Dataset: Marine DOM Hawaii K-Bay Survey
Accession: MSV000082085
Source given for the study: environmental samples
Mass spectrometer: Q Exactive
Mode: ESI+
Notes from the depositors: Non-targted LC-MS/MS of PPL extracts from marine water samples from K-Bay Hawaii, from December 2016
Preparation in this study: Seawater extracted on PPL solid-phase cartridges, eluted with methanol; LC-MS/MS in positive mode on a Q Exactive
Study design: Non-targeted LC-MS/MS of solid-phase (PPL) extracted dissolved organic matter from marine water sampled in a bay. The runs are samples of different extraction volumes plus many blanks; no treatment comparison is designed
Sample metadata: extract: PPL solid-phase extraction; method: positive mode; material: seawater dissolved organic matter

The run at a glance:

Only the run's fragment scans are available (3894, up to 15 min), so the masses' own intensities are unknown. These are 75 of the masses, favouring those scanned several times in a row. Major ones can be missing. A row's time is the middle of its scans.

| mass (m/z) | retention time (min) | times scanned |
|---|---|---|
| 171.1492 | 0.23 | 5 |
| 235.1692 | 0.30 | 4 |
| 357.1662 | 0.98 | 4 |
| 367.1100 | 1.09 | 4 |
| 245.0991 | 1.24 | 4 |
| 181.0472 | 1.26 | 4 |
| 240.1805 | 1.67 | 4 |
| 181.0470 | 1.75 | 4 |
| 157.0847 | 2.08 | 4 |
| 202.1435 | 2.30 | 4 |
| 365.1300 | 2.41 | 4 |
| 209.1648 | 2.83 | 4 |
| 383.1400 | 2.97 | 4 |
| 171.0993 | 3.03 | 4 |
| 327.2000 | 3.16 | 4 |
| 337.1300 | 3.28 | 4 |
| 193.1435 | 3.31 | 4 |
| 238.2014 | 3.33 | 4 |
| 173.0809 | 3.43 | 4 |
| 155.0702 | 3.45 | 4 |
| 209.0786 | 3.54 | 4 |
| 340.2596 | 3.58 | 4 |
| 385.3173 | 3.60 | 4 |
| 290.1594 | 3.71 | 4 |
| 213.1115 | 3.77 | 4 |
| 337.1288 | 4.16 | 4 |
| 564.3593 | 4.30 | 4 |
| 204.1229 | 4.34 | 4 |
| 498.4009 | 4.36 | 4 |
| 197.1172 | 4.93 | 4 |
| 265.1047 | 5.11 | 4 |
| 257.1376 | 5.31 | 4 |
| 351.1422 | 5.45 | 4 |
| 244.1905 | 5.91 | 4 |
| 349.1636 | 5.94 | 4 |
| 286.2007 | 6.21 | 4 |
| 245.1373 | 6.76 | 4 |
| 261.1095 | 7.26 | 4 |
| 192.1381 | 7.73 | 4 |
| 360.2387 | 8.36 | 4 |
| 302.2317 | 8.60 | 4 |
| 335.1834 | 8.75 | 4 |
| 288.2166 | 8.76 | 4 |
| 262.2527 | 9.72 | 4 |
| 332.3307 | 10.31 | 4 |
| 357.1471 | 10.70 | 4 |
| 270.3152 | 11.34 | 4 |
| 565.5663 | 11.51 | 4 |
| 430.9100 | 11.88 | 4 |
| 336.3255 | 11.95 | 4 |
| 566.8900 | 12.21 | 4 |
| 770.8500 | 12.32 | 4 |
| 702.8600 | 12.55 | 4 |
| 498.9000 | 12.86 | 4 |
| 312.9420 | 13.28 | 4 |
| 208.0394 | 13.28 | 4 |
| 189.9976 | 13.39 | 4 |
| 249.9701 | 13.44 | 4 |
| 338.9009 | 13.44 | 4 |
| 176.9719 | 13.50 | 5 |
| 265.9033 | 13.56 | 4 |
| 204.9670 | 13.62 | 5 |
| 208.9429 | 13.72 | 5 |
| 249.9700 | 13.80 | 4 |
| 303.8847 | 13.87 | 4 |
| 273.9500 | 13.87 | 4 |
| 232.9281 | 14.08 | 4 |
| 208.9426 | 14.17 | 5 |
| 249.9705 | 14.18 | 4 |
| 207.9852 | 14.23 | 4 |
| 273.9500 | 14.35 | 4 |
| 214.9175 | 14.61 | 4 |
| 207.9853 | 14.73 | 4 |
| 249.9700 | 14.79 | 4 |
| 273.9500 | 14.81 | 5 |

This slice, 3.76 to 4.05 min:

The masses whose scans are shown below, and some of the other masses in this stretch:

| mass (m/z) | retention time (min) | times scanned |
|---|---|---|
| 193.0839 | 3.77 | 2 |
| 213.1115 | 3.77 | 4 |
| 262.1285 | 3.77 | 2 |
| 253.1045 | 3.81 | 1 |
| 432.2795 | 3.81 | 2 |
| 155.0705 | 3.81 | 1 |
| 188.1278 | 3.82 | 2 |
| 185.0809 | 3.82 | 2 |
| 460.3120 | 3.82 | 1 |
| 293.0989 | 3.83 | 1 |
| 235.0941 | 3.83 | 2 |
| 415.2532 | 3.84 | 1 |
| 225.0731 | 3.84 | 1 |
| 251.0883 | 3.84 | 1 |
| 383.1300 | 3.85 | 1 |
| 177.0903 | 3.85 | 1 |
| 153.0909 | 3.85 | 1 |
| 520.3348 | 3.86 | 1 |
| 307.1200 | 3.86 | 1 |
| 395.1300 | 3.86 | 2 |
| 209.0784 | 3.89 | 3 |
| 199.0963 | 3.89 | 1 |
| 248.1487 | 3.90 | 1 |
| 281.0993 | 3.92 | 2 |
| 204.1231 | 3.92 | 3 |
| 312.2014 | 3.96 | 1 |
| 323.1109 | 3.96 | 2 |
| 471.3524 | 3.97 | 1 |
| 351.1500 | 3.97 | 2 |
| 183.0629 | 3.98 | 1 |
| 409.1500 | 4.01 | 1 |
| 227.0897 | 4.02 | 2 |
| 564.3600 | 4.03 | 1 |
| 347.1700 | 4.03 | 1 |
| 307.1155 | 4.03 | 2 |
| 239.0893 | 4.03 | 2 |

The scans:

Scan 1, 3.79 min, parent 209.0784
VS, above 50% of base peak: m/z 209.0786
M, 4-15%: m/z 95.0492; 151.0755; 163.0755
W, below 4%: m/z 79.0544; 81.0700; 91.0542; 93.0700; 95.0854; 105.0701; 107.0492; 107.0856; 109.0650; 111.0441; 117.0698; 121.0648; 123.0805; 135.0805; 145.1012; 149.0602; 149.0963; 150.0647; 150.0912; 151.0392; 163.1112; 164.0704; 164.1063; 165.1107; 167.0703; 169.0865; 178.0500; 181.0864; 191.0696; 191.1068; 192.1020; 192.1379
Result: Ion C9H14NaO4+, likely [M+Na]+ of C9H14O4; structure open. Another ion of the same compound would help confirm this.
Peak assignments:
  79.0544: C6H7+
  81.0700: C6H9+
  91.0542: C7H7+
  93.0700: C7H9+
  95.0492: C6H7O+
  95.0854: C7H11+
  105.0701: C8H9+
  107.0492: C7H7O+
  107.0856: C8H11+
  109.0650: C7H9O+
  111.0441: C6H7O2+ (C3H7NaO2 lost)
  117.0698: C9H9+
  121.0648: C8H9O+
  123.0805: C8H11O+ (CH3NaO3 lost)
  135.0805: C9H11O+
  149.0602: C9H9O2+
  151.0755: C9H11O2+
  167.0703: C9H11O3+
  169.0865: C9H13O3+ (HNaO lost)
  209.0786: C9H14NaO4+ (precursor)

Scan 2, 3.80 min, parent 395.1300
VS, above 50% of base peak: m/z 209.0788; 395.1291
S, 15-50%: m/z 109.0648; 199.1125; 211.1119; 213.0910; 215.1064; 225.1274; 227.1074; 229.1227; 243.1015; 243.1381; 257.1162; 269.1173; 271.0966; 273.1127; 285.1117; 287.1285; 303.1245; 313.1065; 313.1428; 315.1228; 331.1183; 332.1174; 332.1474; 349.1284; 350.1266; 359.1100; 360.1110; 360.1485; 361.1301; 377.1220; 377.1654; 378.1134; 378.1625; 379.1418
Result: Reads as metal adduct ion.

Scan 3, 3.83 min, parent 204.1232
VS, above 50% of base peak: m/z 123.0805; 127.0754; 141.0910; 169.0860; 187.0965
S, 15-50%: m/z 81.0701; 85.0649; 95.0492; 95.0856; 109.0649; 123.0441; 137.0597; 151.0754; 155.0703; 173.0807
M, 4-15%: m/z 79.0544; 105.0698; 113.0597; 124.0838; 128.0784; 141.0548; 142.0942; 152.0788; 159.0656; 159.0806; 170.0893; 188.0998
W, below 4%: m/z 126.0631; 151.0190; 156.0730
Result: Elutes with scan 1, and the two masses fit one molecule, C9H14O4, as [M+Na]+ there and [M+NH4]+ here. The ion is then C9H18NO4+.
Peak assignments:
  79.0544: C6H7+
  81.0701: C6H9+
  85.0649: C5H9O+
  95.0492: C6H7O+
  95.0856: C7H11+
  105.0698: C8H9+
  109.0649: C7H9O+
  113.0597: C6H9O2+ (C3H9NO2 lost)
  123.0441: C7H7O2+
  123.0805: C8H11O+
  127.0754: C7H11O2+ (C2H7NO2 lost)
  137.0597: C8H9O2+
  141.0548: C7H9O3+
  141.0910: C8H13O2+ (CH5NO2 lost)
  151.0754: C9H11O2+ (2 H2O + NH3 lost)
  155.0703: C8H11O3+
  159.0656: C7H11O4+ (C2H7N lost)
  169.0860: C9H13O3+ (H2O + NH3 lost)
  173.0807: C8H13O4+ (CH5N lost)
  187.0965: C9H15O4+ (NH3 lost)

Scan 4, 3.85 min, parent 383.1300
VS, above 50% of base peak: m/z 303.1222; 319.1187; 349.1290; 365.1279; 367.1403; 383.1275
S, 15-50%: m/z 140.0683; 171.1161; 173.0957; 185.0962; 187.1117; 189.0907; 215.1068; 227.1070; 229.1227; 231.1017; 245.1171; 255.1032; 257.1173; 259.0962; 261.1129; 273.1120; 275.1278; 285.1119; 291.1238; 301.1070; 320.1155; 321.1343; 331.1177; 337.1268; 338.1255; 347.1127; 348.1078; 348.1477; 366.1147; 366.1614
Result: Probably not a sample metabolite as such: calcium adduct ion, CaC16H27N2O4S+.

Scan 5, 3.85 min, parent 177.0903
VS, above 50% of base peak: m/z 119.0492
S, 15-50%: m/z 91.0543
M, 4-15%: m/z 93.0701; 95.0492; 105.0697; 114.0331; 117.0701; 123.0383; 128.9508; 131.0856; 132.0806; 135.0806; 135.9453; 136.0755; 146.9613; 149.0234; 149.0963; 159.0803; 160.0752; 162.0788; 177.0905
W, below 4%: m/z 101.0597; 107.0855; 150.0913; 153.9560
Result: Composition C11H13O2+; not identified further. May be an in-source fragment.
Peak assignments:
  91.0543: C7H7+ (C4H6O2 lost)
  93.0701: C7H9+ (C4H4O2 lost)
  95.0492: C6H7O+ (C5H6O lost)
  105.0697: C8H9+ (C3H4O2 lost)
  117.0701: C9H9+ (C2H4O2 lost)
  119.0492: C8H7O+ (C3H6O lost)
  131.0856: C10H11+ (CH2O2 lost)
  135.0806: C9H11O+ (C2H2O lost)
  149.0963: C10H13O+ (CO lost)
  159.0803: C11H11O+ (H2O lost)
  177.0905: C11H13O2+ (precursor)

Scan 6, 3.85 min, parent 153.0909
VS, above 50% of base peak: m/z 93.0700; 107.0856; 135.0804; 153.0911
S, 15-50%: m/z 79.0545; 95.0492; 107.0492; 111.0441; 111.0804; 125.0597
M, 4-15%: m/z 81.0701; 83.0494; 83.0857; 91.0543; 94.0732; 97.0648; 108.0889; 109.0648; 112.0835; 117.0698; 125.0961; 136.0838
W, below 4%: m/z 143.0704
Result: Composition C9H13O2+; not identified further. May be an in-source fragment.
Peak assignments:
  79.0545: C6H7+ (C3H6O2 lost)
  81.0701: C6H9+ (C3H4O2 lost)
  83.0494: C5H7O+ (C4H6O lost)
  83.0857: C6H11+ (C3H2O2 lost)
  91.0543: C7H7+ (C2H6O2 lost)
  93.0700: C7H9+ (C2H4O2 lost)
  95.0492: C6H7O+ (C3H6O lost)
  97.0648: C6H9O+ (C3H4O lost)
  107.0492: C7H7O+ (C2H6O lost)
  107.0856: C8H11+ (CH2O2 lost)
  109.0648: C7H9O+ (C2H4O lost)
  111.0441: C6H7O2+ (C3H6 lost)
  111.0804: C7H11O+ (C2H2O lost)
  117.0698: C9H9+ (2 H2O lost)
  125.0597: C7H9O2+ (C2H4 lost)
  125.0961: C8H13O+ (CO lost)
  135.0804: C9H11O+ (H2O lost)
  153.0911: C9H13O2+ (precursor)

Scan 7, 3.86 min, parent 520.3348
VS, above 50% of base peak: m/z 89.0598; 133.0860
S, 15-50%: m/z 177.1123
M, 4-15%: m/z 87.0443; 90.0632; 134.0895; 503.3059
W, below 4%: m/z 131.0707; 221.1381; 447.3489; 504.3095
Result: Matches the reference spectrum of undecaethylene glycol. Formula C22H46O12, ion [M+NH4]+, structure OCCOCCOCCOCCOCCOCCOCCOCCOCCOCCOCCO. Compound class: Organooxygen compounds.
Peak assignments:
  87.0443: C4H7O2+
  89.0598: C4H9O2+ from *CCOCCO
  131.0707: C6H11O3+
  133.0860: C6H13O3+ from *CCOCCOCCO
  177.1123: C8H17O4+ from *CCOCCOCCOCCO
  221.1381: C10H21O5+ from *CCOCCOCCOCCOCCO
  503.3059: C22H47O12+ (NH3 lost)

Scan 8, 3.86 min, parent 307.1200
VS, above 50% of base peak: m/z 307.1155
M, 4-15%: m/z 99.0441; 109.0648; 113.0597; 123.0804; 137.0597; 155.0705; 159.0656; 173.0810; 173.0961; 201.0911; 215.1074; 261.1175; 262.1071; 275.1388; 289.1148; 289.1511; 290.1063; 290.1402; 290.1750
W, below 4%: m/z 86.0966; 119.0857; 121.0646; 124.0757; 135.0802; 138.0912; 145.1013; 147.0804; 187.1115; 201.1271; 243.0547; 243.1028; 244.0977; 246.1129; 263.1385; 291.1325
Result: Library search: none. No formula scored well. By mass alone: 145.1013 C11H13+, 119.0857 C9H11+, 86.0966 C5H12N+. Often a marker: 86.0966 (leucine or isoleucine immonium); isomers are possible.

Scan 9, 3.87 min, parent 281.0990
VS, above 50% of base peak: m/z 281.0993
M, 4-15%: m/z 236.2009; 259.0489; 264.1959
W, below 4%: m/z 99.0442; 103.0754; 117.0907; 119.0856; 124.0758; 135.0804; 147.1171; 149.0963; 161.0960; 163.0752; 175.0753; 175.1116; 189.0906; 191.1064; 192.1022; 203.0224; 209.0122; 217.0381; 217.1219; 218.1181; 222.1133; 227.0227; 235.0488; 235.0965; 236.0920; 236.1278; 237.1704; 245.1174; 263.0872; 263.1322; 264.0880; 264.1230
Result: Ion formula probably C12H18NaO6+. Another ion of the same compound would help confirm this.

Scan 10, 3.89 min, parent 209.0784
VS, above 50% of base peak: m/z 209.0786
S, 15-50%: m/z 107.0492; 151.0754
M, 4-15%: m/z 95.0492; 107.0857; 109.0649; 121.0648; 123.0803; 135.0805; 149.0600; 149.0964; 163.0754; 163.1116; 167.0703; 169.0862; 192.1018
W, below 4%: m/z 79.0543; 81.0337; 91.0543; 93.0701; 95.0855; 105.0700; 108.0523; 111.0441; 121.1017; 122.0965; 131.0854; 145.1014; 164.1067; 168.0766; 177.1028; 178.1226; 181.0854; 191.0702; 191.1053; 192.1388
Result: Ion formula probably C9H14NaO4+.
Peak assignments:
  79.0543: C6H7+
  81.0337: C5H5O+
  91.0543: C7H7+
  93.0701: C7H9+
  95.0492: C6H7O+
  95.0855: C7H11+
  105.0700: C8H9+
  107.0492: C7H7O+
  107.0857: C8H11+
  109.0649: C7H9O+
  111.0441: C6H7O2+ (C3H7NaO2 lost)
  121.0648: C8H9O+
  123.0803: C8H11O+ (CH3NaO3 lost)
  135.0805: C9H11O+
  149.0600: C9H9O2+
  151.0754: C9H11O2+
  167.0703: C9H11O3+
  169.0862: C9H13O3+ (HNaO lost)
  209.0786: C9H14NaO4+ (precursor)

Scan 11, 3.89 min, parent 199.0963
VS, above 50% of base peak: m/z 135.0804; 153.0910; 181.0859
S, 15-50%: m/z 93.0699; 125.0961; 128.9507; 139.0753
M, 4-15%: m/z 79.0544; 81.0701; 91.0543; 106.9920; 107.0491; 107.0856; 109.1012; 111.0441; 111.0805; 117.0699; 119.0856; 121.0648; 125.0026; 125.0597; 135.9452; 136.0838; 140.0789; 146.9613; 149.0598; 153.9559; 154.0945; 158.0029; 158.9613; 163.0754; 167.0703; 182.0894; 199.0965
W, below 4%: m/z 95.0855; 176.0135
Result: Composition C10H15O4+; not identified further.
Peak assignments:
  79.0544: C6H7+
  81.0701: C6H9+
  91.0543: C7H7+
  93.0699: C7H9+
  107.0491: C7H7O+ (C3H8O3 lost)
  107.0856: C8H11+ (C2H4O4 lost)
  109.1012: C8H13+ (C2H2O4 lost)
  111.0441: C6H7O2+ (C4H8O2 lost)
  111.0805: C7H11O+ (C3H4O3 lost)
  117.0699: C9H9+
  119.0856: C9H11+ (CH4O4 lost)
  121.0648: C8H9O+ (C2H6O3 lost)
  125.0597: C7H9O2+ (C3H6O2 lost)
  125.0961: C8H13O+ (C2H2O3 lost)
  135.0804: C9H11O+ (CH2O2 + H2O lost)
  139.0753: C8H11O2+ (C2H4O2 lost)
  149.0598: C9H9O2+
  153.0910: C9H13O2+ (CH2O2 lost)
  163.0754: C10H11O2+ (2 H2O lost)
  167.0703: C9H11O3+ (CH4O lost)
  181.0859: C10H13O3+ (H2O lost)
  199.0965: C10H15O4+ (precursor)

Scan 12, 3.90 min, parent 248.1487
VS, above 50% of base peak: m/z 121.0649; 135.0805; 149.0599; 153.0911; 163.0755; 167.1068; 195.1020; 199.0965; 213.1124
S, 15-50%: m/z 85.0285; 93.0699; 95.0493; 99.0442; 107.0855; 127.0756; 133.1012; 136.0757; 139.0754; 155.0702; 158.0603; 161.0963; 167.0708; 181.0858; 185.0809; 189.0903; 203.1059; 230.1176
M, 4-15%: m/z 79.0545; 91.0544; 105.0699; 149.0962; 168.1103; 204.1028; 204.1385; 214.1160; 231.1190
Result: Ion C11H22NO5+, likely [M+NH4]+ of C11H18O5; structure open.
Peak assignments:
  79.0545: C6H7+
  85.0285: C4H5O2+
  91.0544: C7H7+
  93.0699: C7H9+
  95.0493: C6H7O+
  99.0442: C5H7O2+
  105.0699: C8H9+
  107.0855: C8H11+
  121.0649: C8H9O+
  127.0756: C7H11O2+
  133.1012: C10H13+
  135.0805: C9H11O+
  139.0754: C8H11O2+
  149.0599: C9H9O2+
  149.0962: C10H13O+
  153.0911: C9H13O2+
  155.0702: C8H11O3+
  163.0755: C10H11O2+
  167.0708: C9H11O3+
  167.1068: C10H15O2+
  181.0858: C10H13O3+
  185.0809: C9H13O4+
  195.1020: C11H15O3+ (2 H2O + NH3 lost)
  199.0965: C10H15O4+
  213.1124: C11H17O4+ (H2O + NH3 lost)

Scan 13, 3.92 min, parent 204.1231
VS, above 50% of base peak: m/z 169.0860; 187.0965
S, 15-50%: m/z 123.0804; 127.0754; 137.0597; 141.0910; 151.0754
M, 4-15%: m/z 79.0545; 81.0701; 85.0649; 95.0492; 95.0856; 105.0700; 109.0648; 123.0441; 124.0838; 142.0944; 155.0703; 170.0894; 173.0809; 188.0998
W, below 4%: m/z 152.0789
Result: Elutes with scan 1, and together they fit one molecule, C9H14O4, as [M+Na]+ there and [M+NH4]+ here. That would make the ion C9H18NO4+.
Peak assignments:
  79.0545: C6H7+
  81.0701: C6H9+
  85.0649: C5H9O+
  95.0492: C6H7O+
  95.0856: C7H11+
  109.0648: C7H9O+
  123.0441: C7H7O2+
  123.0804: C8H11O+
  127.0754: C7H11O2+ (C2H7NO2 lost)
  137.0597: C8H9O2+
  141.0910: C8H13O2+ (CH5NO2 lost)
  151.0754: C9H11O2+ (2 H2O + NH3 lost)
  155.0703: C8H11O3+
  169.0860: C9H13O3+ (H2O + NH3 lost)
  187.0965: C9H15O4+ (NH3 lost)

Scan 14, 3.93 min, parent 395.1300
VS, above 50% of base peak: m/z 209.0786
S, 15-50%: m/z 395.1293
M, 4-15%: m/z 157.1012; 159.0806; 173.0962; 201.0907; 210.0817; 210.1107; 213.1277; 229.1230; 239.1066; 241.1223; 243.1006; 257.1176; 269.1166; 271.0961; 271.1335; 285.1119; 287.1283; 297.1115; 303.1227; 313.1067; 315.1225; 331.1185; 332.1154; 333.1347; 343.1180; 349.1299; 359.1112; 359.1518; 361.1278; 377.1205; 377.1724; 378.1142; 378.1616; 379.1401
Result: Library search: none. No formula scored well. Mass differences fit H2O to 377.1205. By mass alone: 157.1012 C12H13+.

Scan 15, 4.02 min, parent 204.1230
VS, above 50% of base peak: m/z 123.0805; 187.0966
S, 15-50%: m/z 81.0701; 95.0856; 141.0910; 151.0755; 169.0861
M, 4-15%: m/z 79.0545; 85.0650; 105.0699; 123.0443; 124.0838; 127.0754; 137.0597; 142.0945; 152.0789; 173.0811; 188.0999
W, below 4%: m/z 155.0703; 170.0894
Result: This mass peaks at the same time as that of scan 1, and the two masses fit one molecule, C9H14O4, as [M+Na]+ there and [M+NH4]+ here. So this ion is probably C9H18NO4+.
Peak assignments:
  79.0545: C6H7+
  81.0701: C6H9+
  85.0650: C5H9O+
  95.0856: C7H11+
  105.0699: C8H9+
  123.0443: C7H7O2+
  123.0805: C8H11O+
  127.0754: C7H11O2+ (C2H7NO2 lost)
  137.0597: C8H9O2+
  141.0910: C8H13O2+ (CH5NO2 lost)
  151.0755: C9H11O2+ (2 H2O + NH3 lost)
  169.0861: C9H13O3+ (H2O + NH3 lost)
  173.0811: C8H13O4+ (CH5N lost)
  187.0966: C9H15O4+ (NH3 lost)

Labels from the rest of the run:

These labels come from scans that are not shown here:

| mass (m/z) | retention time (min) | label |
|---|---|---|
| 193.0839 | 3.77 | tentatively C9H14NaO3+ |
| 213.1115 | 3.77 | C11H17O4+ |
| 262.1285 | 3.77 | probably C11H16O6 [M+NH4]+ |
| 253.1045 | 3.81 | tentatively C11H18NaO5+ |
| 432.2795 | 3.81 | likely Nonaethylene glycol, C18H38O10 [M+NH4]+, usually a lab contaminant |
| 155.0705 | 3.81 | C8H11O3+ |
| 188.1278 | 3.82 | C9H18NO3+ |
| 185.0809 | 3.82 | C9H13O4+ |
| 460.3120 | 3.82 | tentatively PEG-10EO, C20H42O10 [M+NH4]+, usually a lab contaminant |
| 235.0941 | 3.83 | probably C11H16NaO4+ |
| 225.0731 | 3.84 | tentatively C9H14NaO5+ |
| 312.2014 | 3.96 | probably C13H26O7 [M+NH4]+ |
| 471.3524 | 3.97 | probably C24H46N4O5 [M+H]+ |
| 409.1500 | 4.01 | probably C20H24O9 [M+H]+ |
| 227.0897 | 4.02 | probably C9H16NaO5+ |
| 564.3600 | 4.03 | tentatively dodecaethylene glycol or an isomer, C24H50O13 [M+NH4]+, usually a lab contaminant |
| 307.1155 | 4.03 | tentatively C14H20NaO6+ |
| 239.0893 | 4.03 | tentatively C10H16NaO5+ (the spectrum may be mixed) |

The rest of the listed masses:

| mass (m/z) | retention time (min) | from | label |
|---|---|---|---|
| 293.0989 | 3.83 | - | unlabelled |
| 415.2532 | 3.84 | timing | probably [M+H]+ of the molecule that gives 432.2795 (likely Nonaethylene glycol), usually a lab contaminant |
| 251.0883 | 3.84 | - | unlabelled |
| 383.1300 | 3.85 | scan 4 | probably a calcium adduct ion |
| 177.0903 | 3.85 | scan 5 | C11H13O2+ |
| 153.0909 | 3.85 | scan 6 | C9H13O2+ |
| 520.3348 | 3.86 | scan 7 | putatively undecaethylene glycol, C22H46O12 [M+NH4]+, usually a lab contaminant |
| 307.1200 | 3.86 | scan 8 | unlabelled |
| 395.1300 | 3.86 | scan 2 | probably a metal adduct ion |
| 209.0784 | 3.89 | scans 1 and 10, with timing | probably [M+Na]+ of the molecule that gives 204.1231 (C9H14O4) |
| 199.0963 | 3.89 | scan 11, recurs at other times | C10H15O4+ (perhaps background, or a peak's tail) |
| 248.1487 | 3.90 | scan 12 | probably C11H18O5 [M+NH4]+ |
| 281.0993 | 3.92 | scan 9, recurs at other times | tentatively C12H18NaO6+ (perhaps background, or a peak's tail) |
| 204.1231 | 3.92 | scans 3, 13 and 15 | probably C9H14O4 [M+NH4]+ |
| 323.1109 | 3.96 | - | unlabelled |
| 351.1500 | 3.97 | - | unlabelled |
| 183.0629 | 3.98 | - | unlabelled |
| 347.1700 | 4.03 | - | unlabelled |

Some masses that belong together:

- At 3.81 min, 2 masses probably come from one molecule, likely Nonaethylene glycol (C18H38O10), usually a lab contaminant: 432.2795 [M+NH4]+ and 415.2532 [M+H]+.
- At 3.92 min, 2 masses probably come from one molecule, C9H14O4: 204.1231 [M+NH4]+ and 209.0784 [M+Na]+.